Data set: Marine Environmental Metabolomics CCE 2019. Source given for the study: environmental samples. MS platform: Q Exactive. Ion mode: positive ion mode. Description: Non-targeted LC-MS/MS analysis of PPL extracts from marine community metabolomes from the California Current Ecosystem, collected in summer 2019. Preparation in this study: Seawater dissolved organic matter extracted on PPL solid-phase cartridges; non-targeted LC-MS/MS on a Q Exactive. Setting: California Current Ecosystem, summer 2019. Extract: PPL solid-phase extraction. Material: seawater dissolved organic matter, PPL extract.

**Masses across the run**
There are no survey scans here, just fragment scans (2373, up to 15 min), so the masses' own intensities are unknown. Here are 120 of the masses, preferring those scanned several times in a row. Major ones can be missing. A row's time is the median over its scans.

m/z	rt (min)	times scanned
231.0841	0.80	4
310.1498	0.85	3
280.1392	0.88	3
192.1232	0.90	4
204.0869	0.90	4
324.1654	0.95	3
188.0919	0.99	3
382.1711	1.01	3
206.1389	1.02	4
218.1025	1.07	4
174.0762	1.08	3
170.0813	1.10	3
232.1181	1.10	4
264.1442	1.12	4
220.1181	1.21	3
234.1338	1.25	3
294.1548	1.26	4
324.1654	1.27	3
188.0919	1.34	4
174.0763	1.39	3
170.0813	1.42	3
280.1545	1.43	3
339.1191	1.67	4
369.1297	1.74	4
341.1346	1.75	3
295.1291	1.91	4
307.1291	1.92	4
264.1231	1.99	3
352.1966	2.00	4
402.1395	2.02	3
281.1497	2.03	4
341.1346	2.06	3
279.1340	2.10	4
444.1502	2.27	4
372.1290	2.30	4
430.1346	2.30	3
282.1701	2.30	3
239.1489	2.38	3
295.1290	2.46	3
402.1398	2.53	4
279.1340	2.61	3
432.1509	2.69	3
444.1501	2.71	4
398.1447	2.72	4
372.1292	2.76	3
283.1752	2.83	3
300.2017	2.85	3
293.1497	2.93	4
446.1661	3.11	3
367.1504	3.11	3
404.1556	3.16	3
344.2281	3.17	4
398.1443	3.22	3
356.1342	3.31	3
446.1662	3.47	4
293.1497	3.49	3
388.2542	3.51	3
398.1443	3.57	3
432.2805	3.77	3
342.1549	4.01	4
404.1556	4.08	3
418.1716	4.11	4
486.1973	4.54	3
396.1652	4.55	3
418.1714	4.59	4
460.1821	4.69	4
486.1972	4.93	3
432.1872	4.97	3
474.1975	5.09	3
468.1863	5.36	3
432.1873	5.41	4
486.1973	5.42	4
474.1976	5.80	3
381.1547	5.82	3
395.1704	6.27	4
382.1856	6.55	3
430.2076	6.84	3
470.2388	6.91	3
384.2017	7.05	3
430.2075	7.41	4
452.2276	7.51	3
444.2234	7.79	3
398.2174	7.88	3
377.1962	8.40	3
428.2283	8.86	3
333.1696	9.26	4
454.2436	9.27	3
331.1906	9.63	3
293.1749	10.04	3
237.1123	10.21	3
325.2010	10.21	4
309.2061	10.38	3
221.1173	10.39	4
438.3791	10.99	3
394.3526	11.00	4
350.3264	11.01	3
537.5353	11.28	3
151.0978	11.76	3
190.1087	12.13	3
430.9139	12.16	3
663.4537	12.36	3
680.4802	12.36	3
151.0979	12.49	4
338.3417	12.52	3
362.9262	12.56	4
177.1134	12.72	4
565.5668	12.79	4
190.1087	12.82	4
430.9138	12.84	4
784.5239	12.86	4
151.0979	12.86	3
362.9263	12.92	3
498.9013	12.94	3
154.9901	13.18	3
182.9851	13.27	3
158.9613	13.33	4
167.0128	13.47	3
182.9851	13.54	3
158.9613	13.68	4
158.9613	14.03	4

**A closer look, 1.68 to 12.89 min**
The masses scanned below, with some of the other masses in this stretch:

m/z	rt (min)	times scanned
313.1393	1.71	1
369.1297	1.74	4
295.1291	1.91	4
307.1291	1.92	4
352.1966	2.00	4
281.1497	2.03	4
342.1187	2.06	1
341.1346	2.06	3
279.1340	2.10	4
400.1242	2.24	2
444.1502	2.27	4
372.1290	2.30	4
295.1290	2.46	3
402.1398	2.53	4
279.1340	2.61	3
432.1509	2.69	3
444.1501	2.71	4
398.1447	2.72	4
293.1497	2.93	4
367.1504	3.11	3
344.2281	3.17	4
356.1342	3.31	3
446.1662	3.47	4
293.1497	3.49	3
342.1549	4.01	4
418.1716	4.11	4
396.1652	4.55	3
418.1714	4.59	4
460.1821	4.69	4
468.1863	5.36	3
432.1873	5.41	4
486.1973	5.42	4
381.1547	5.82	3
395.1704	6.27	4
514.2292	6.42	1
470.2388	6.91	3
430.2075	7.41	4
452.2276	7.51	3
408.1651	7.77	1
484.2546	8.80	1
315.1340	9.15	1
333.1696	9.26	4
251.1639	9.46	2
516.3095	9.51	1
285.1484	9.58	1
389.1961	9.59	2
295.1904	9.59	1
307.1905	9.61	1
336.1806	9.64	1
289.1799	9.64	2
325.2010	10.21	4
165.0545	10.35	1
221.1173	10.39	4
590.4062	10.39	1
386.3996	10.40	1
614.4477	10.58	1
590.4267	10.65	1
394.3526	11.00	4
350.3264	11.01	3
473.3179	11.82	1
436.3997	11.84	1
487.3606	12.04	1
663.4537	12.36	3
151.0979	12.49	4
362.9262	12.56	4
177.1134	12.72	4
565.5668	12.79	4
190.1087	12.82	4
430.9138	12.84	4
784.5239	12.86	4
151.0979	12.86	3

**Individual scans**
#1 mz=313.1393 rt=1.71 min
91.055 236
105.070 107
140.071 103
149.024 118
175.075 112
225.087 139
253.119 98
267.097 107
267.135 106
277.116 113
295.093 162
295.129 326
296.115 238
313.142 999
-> Composition C14H21N2O6+; not identified further. (p = 0.95).
Peak assignments: 91.055: C7H7+; 105.070: C8H9+; 140.071: C7H10NO2+; 149.024: C8H5O3+; 175.075: C11H11O2+; 225.087: C10H13N2O4+ loss of C4H8O2; 253.119: C12H17N2O4+ loss of C2H4O2; 267.135: C13H19N2O4+ loss of CH2O2; 295.129: C14H19N2O5+ loss of H2O; 296.115: C14H18NO6+ loss of NH3; 313.142: C14H21N2O6+ precursor

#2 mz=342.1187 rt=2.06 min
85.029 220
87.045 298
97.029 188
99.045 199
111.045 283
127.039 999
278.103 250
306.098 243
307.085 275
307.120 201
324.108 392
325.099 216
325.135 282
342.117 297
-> Likely formula C15H19NO8 ([M+H]+, ion C15H20NO8+). (p = 0.82).
Peak assignments: 85.029: C4H5O2+; 87.045: C4H7O2+; 97.029: C5H5O2+; 99.045: C5H7O2+; 111.045: C6H7O2+; 127.039: C6H7O3+; 278.103: C14H16NO5+ loss of CH2O2 + H2O; 306.098: C15H16NO6+ loss of 2 H2O; 324.108: C15H18NO7+ loss of H2O; 342.117: C15H20NO8+ precursor

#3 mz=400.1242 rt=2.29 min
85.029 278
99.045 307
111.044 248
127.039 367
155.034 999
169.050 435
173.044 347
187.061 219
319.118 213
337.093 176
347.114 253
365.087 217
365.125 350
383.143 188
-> Best ion formula, uncertain: C17H22NO10+. (p = 0.76).
Peak assignments: 85.029: C4H5O2+; 99.045: C5H7O2+; 111.044: C6H7O2+; 127.039: C6H7O3+; 155.034: C7H7O4+; 169.050: C8H9O4+; 173.044: C7H9O5+; 187.061: C8H11O5+; 337.093: C16H17O8+ loss of CH5NO2; 365.087: C17H17O9+ loss of H2O + NH3

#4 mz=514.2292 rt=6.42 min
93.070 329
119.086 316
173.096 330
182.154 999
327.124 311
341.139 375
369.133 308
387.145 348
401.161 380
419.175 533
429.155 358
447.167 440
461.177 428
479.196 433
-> Composition C24H36NO11+; not identified further. (p = 0.93).
Peak assignments: 93.070: C7H9+; 119.086: C9H11+; 173.096: C12H13O+; 182.154: C11H20NO+; 387.145: C21H23O7+; 401.161: C22H25O7+; 429.155: C23H25O8+; 447.167: C23H27O9+

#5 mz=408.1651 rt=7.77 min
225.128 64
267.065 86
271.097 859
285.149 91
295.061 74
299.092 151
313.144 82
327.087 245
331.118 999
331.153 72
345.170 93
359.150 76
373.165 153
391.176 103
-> Likely formula C20H22O8 ([M+NH4]+, ion C20H26NO8+). (p = 0.94).
Peak assignments: 225.128: C16H17O+; 271.097: C16H15O4+; 285.149: C18H21O3+; 295.061: C17H11O5+; 299.092: C17H15O5+; 313.144: C19H21O4+ loss of CH5NO4; 327.087: C18H15O6+; 331.118: C18H19O6+ loss of C2H7NO2

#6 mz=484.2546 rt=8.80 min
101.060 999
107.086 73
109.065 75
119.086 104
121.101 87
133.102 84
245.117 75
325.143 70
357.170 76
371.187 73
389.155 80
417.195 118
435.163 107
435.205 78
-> Likely formula C24H34O9 ([M+NH4]+, ion C24H38NO9+). (p = 0.92).
Peak assignments: 101.060: C5H9O2+; 107.086: C8H11+; 109.065: C7H9O+; 119.086: C9H11+; 121.101: C9H13+; 133.102: C10H13+; 357.170: C21H25O5+; 371.187: C22H27O5+

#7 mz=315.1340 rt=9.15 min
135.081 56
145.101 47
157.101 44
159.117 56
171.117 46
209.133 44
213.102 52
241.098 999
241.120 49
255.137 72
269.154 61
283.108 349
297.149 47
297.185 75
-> Likely formula C17H18N2O4 ([M+H]+, ion C17H19N2O4+). (p = 0.91).
Peak assignments: 135.081: C9H11O+; 145.101: C11H13+; 157.101: C12H13+; 159.117: C12H15+; 171.117: C13H15+; 209.133: C16H17+; 213.102: C13H13N2O+; 241.098: C14H13N2O2+ loss of C3H6O2; 283.108: C16H15N2O3+ loss of CH4O

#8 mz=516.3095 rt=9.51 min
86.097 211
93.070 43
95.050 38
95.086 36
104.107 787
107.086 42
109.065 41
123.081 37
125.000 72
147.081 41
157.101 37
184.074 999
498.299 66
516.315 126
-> Level 3: LPC 18:4 | C26H46NO7P | [M+H]+. Double-bond position and branching are not determined.
Peak assignments: 86.097: C5H12N+; 93.070: C7H9+; 104.107: C5H14NO+; 107.086: C8H11+; 109.065: C7H9O+; 125.000: C2H6O4P+; 147.081: C10H11O+; 184.074: C5H15NO4P+; 498.299: C26H45NO6P+ loss of H2O; 516.315: C26H47NO7P+ precursor

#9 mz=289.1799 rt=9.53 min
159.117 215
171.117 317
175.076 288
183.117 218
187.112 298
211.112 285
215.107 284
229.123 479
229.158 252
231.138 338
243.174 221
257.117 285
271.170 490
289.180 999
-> Composition C18H25O3+; not identified further. (p = 0.97).
Peak assignments: 159.117: C12H15+; 171.117: C13H15+; 175.076: C11H11O2+; 183.117: C14H15+; 187.112: C13H15O+; 211.112: C15H15O+; 215.107: C14H15O2+ loss of C4H10O; 229.123: C15H17O2+ loss of C3H8O; 231.138: C15H19O2+ loss of C3H6O; 271.170: C18H23O2+ loss of H2O; 289.180: C18H25O3+ precursor

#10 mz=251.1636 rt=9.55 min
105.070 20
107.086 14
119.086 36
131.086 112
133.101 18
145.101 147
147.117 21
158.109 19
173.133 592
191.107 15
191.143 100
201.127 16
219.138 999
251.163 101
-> Likely formula C15H22O3 ([M+H]+, ion C15H23O3+). (p = 0.96).
Candidates for C15H22O3 [M+H]+, with the chance of each: C=C1C2CCC(C)(C)C1CCC(=O)C2C(=O)OC: 6%; 3-(2-adamantyl)-2-(methoxymethyl)prop-2-enoic acid, COCC(=CC1C2CC3CC(C2)CC1C3)C(=O)O: 4%; other: 90%
Peak assignments: 131.086: C10H11+; 145.101: C11H13+; 173.133: C13H17+ loss of C2H6O3; 191.143: C13H19O+ loss of C2H4O2; 219.138: C14H19O2+ loss of CH4O; 251.163: C15H23O3+ precursor

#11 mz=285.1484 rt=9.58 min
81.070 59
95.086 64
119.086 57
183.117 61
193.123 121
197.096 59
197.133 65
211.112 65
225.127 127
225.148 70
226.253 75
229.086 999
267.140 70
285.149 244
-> Composition C18H21O3+; not identified further. (p = 1.00).
Peak assignments: 81.070: C6H9+; 95.086: C7H11+; 119.086: C9H11+; 183.117: C14H15+; 193.123: C12H17O2+ loss of C6H4O; 197.096: C14H13O+ loss of C4H8O2; 197.133: C15H17+ loss of C3H4O3; 211.112: C15H15O+ loss of C3H6O2; 225.127: C16H17O+ loss of C2H4O2; 229.086: C14H13O3+ loss of C4H8; 267.140: C18H19O2+ loss of H2O; 285.149: C18H21O3+ precursor

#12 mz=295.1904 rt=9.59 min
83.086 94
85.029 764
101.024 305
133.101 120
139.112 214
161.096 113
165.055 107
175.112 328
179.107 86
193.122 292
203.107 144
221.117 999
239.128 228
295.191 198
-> Likely formula C17H26O4 ([M+H]+, ion C17H27O4+). (p = 0.87).
Peak assignments: 83.086: C6H11+; 85.029: C4H5O2+; 101.024: C4H5O3+; 133.101: C10H13+; 139.112: C9H15O+; 161.096: C11H13O+; 165.055: C9H9O3+; 175.112: C12H15O+; 179.107: C11H15O2+; 193.122: C12H17O2+; 221.117: C13H17O3+ loss of C4H10O; 295.191: C17H27O4+ precursor

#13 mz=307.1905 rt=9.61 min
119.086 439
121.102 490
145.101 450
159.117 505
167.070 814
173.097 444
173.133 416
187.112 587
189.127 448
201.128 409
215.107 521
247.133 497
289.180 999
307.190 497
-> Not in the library, but it fragments like parthenolide (C=C1C(=O)OC2C1CCC(C)=CCCC1(C)OC21) offset by +58.0419 = +C3H6O. (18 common, 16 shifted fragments) Formula C18H26O4, [M+H]+. The formula is firmer than the structure.
Peak assignments: 119.086: C9H11+; 121.102: C9H13+; 145.101: C11H13+; 159.117: C12H15+; 173.097: C12H13O+; 187.112: C13H15O+; 189.127: C13H17O+; 201.128: C14H17O+; 289.180: C18H25O3+ loss of H2O; 307.190: C18H27O4+ precursor

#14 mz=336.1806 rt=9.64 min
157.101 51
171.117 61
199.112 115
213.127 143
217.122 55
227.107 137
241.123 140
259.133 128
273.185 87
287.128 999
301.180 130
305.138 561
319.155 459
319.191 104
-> Likely formula C18H22O5 ([M+NH4]+, ion C18H26NO5+). (p = 0.99).
Peak assignments: 157.101: C12H13+; 171.117: C13H15+; 199.112: C14H15O+; 213.127: C15H17O+; 217.122: C14H17O2+; 227.107: C15H15O2+; 241.123: C16H17O2+; 259.133: C16H19O3+ loss of C2H7NO2; 287.128: C17H19O4+; 305.138: C17H21O5+ loss of CH5N; 319.155: C18H23O5+ loss of NH3

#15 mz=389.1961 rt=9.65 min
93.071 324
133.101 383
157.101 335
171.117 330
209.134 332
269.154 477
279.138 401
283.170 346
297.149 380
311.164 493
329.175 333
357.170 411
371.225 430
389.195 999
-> Composition C22H29O6+; not identified further. (p = 1.00).
Peak assignments: 93.071: C7H9+; 133.101: C10H13+; 157.101: C12H13+; 171.117: C13H15+; 209.134: C16H17+; 269.154: C18H21O2+; 279.138: C19H19O2+; 283.170: C19H23O2+; 297.149: C19H21O3+ loss of C3H8O3; 311.164: C20H23O3+ loss of C2H6O3; 329.175: C20H25O4+ loss of C2H4O2; 357.170: C21H25O5+ loss of CH4O; 389.195: C22H29O6+ precursor

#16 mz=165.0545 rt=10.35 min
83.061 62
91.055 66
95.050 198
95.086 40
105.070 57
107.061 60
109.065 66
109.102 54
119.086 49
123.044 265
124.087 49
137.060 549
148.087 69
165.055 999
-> Composition C9H9O3+; not identified further. (p = 1.00).
Peak assignments: 91.055: C7H7+ loss of C2H2O3; 95.050: C6H7O+ loss of C3H2O2; 109.065: C7H9O+ loss of C2O2; 123.044: C7H7O2+ loss of C2H2O; 137.060: C8H9O2+ loss of CO; 165.055: C9H9O3+ precursor

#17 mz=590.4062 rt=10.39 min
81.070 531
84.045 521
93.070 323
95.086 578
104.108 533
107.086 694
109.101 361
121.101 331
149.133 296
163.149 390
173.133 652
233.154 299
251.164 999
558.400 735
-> Composition C34H56NO7+; not identified further. (p = 0.92).
Peak assignments: 81.070: C6H9+; 84.045: C4H6NO+; 93.070: C7H9+; 95.086: C7H11+; 104.108: C5H14NO+; 107.086: C8H11+; 109.101: C8H13+; 121.101: C9H13+; 149.133: C11H17+; 163.149: C12H19+; 173.133: C13H17+; 233.154: C15H21O2+; 251.164: C15H23O3+

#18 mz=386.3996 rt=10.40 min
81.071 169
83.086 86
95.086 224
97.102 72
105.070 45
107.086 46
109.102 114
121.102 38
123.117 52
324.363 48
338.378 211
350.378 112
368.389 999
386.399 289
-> Likely formula C24H51NO2 ([M+H]+, ion C24H52NO2+). (p = 0.96).
Peak assignments: 81.071: C6H9+; 83.086: C6H11+; 95.086: C7H11+; 97.102: C7H13+; 107.086: C8H11+; 109.102: C8H13+; 123.117: C9H15+; 324.363: C22H46N+ loss of C2H6O2; 338.378: C23H48N+ loss of CH4O2; 350.378: C24H48N+ loss of 2 H2O; 368.389: C24H50NO+ loss of H2O; 386.399: C24H52NO2+ precursor

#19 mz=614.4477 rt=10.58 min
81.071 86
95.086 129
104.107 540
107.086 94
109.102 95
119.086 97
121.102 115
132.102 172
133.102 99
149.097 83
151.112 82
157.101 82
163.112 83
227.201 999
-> Composition C30H64NO11+; not identified further. (p = 0.94).
Peak assignments: 81.071: C6H9+; 95.086: C7H11+; 107.086: C8H11+; 109.102: C8H13+; 119.086: C9H11+; 121.102: C9H13+; 133.102: C10H13+; 149.097: C10H13O+; 151.112: C10H15O+; 157.101: C12H13+; 163.112: C11H15O+; 227.201: C14H27O2+

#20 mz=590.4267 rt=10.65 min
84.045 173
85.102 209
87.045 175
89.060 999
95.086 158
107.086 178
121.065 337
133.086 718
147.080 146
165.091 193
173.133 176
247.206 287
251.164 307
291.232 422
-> Composition C31H60NO9+; not identified further. (p = 1.00).
Peak assignments: 85.102: C6H13+; 87.045: C4H7O2+; 95.086: C7H11+; 107.086: C8H11+; 121.065: C8H9O+; 147.080: C10H11O+; 165.091: C10H13O2+; 173.133: C13H17+; 247.206: C17H27O+; 251.164: C15H23O3+; 291.232: C19H31O2+

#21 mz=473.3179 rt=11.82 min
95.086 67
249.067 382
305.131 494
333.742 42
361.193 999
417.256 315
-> Likely formula C29H45O3P ([M+H]+, ion C29H46O3P+). (p = 0.92). Likely class: Benzene and substituted derivatives.
Candidates for C29H45O3P [M+H]+, with the chance of each: CC(C)(C)c1ccc(OP(C)(=O)Oc2ccc(C(C)(C)C)cc2C(C)(C)C)c(C(C)(C)C)c1: 25%; bis(2,4-ditert-butylphenyl) methyl phosphite, COP(Oc1ccc(C(C)(C)C)cc1C(C)(C)C)Oc1ccc(C(C)(C)C)cc1C(C)(C)C: 14%; Cc1cc(C(C)(C)C)c(OP(O)Oc2ccc(C(C)(C)C)cc2C(C)(C)C)c(C(C)(C)C)c1: 11%; other: 50%
Peak assignments: 95.086: C7H11+; 305.131: C17H22O3P+; 361.193: C21H30O3P+; 417.256: C25H38O3P+ loss of C4H8

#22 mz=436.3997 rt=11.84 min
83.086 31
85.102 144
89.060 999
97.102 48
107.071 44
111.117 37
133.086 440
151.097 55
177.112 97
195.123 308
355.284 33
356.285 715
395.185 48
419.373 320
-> Likely formula C24H50O5 ([M+NH4]+, ion C24H54NO5+). (p = 0.99). Likely class: Organooxygen compounds.
Candidates for C24H50O5 [M+NH4]+, with the chance of each: 2-[2-[2-(2-hexadecoxyethoxy)ethoxy]ethoxy]ethanol, CCCCCCCCCCCCCCCCOCCOCCOCCOCCO: 45%; other: 55%
Peak assignments: 85.102: C6H13+; 97.102: C7H13+; 107.071: C4H11O3+; 151.097: C6H15O4+; 195.123: C8H19O5+

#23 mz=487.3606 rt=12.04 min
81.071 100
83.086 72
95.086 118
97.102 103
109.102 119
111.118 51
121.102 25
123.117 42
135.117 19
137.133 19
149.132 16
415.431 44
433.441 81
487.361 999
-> Likely formula C25H52O7 ([M+Na]+, ion C25H52NaO7+). (p = 0.90). Likely class: Organooxygen compounds. Another ion of the same compound would help confirm this.
Peak assignments: 81.071: C6H9+; 83.086: C6H11+; 95.086: C7H11+; 97.102: C7H13+; 109.102: C8H13+; 111.118: C8H15+; 121.102: C9H13+; 123.117: C9H15+; 135.117: C10H15+; 137.133: C10H17+; 487.361: C25H52NaO7+ precursor

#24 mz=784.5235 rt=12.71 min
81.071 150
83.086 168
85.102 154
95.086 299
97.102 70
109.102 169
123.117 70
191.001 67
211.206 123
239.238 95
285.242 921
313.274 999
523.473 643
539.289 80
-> The fragments point to sulfoquinovosyldiacylglycerol: SQDG 14:0_16:0, C39H74O12S, [M+NH4]+. The spectrum gives chain length, not branching or attachment site.
Peak assignments: 81.071: C6H9+; 83.086: C6H11+; 85.102: C6H13+; 95.086: C7H11+; 97.102: C7H13+; 109.102: C8H13+; 123.117: C9H15+; 191.001: C6H7O5S+; 211.206: C14H27O+; 239.238: C16H31O+; 285.242: C17H33O3+; 313.274: C19H37O3+; 523.473: C33H63O4+; 539.289: C25H47O10S+

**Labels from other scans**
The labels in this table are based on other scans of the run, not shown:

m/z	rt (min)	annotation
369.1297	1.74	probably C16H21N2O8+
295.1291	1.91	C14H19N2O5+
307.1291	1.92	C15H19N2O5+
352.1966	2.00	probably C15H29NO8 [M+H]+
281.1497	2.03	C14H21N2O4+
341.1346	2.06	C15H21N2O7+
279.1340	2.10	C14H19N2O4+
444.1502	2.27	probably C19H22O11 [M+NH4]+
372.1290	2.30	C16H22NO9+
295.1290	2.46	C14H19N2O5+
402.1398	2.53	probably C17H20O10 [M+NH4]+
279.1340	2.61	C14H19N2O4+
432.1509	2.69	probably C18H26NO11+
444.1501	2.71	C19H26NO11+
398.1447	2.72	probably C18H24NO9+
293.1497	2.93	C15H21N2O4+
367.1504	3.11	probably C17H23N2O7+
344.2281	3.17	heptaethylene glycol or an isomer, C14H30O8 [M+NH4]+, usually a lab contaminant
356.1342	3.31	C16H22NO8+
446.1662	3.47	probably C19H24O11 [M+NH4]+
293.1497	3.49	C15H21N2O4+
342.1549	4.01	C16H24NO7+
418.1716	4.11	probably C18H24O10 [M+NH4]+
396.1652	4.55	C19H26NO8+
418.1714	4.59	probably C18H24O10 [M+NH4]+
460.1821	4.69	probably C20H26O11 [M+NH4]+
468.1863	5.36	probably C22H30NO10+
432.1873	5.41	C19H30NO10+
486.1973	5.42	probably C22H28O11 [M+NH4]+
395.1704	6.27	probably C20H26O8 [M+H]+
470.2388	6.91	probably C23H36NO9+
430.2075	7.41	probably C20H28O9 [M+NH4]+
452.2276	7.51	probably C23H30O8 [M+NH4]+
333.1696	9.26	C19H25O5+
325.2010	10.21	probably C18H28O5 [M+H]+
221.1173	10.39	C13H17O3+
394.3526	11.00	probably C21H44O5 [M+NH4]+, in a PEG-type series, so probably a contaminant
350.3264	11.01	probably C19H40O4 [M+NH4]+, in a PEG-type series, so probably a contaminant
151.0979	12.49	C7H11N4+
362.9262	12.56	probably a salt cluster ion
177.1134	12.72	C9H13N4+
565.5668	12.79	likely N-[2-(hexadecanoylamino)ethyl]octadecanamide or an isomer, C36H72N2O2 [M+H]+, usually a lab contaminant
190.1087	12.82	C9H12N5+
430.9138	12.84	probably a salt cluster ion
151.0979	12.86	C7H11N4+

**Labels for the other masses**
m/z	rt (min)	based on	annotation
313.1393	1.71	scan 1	C14H21N2O6+
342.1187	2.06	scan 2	probably C15H19NO8 [M+H]+
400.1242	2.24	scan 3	tentatively C17H22NO10+
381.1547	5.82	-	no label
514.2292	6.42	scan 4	C24H36NO11+
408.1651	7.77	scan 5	probably C20H22O8 [M+NH4]+
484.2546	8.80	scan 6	probably C24H34O9 [M+NH4]+
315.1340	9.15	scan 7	probably C17H18N2O4 [M+H]+
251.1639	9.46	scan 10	probably C15H22O3 [M+H]+
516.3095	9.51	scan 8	LPC 18:4, C26H46NO7P [M+H]+
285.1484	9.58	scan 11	C18H21O3+
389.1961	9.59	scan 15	C22H29O6+
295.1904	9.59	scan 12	probably C17H26O4 [M+H]+
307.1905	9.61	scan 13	probably C18H26O4 [M+H]+
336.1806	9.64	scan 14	probably C18H22O5 [M+NH4]+
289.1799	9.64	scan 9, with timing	probably [M+H-H2O]+ of the molecule that gives 307.1905 (C18H26O4)
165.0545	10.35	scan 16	C9H9O3+
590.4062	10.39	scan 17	C34H56NO7+
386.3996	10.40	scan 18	probably C24H51NO2 [M+H]+
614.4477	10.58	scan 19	C30H64NO11+
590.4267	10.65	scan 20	C31H60NO9+, in a PEG-type series, so probably a contaminant
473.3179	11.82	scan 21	probably C29H45O3P [M+H]+
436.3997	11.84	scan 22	probably C24H50O5 [M+NH4]+
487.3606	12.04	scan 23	probably C25H52O7 [M+Na]+
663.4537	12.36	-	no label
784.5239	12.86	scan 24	SQDG 14:0_16:0, C39H74O12S [M+NH4]+

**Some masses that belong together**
- At 9.61 min, 2 masses probably come from one molecule, C18H26O4: 307.1905 [M+H]+ and 289.1799 [M+H-H2O]+.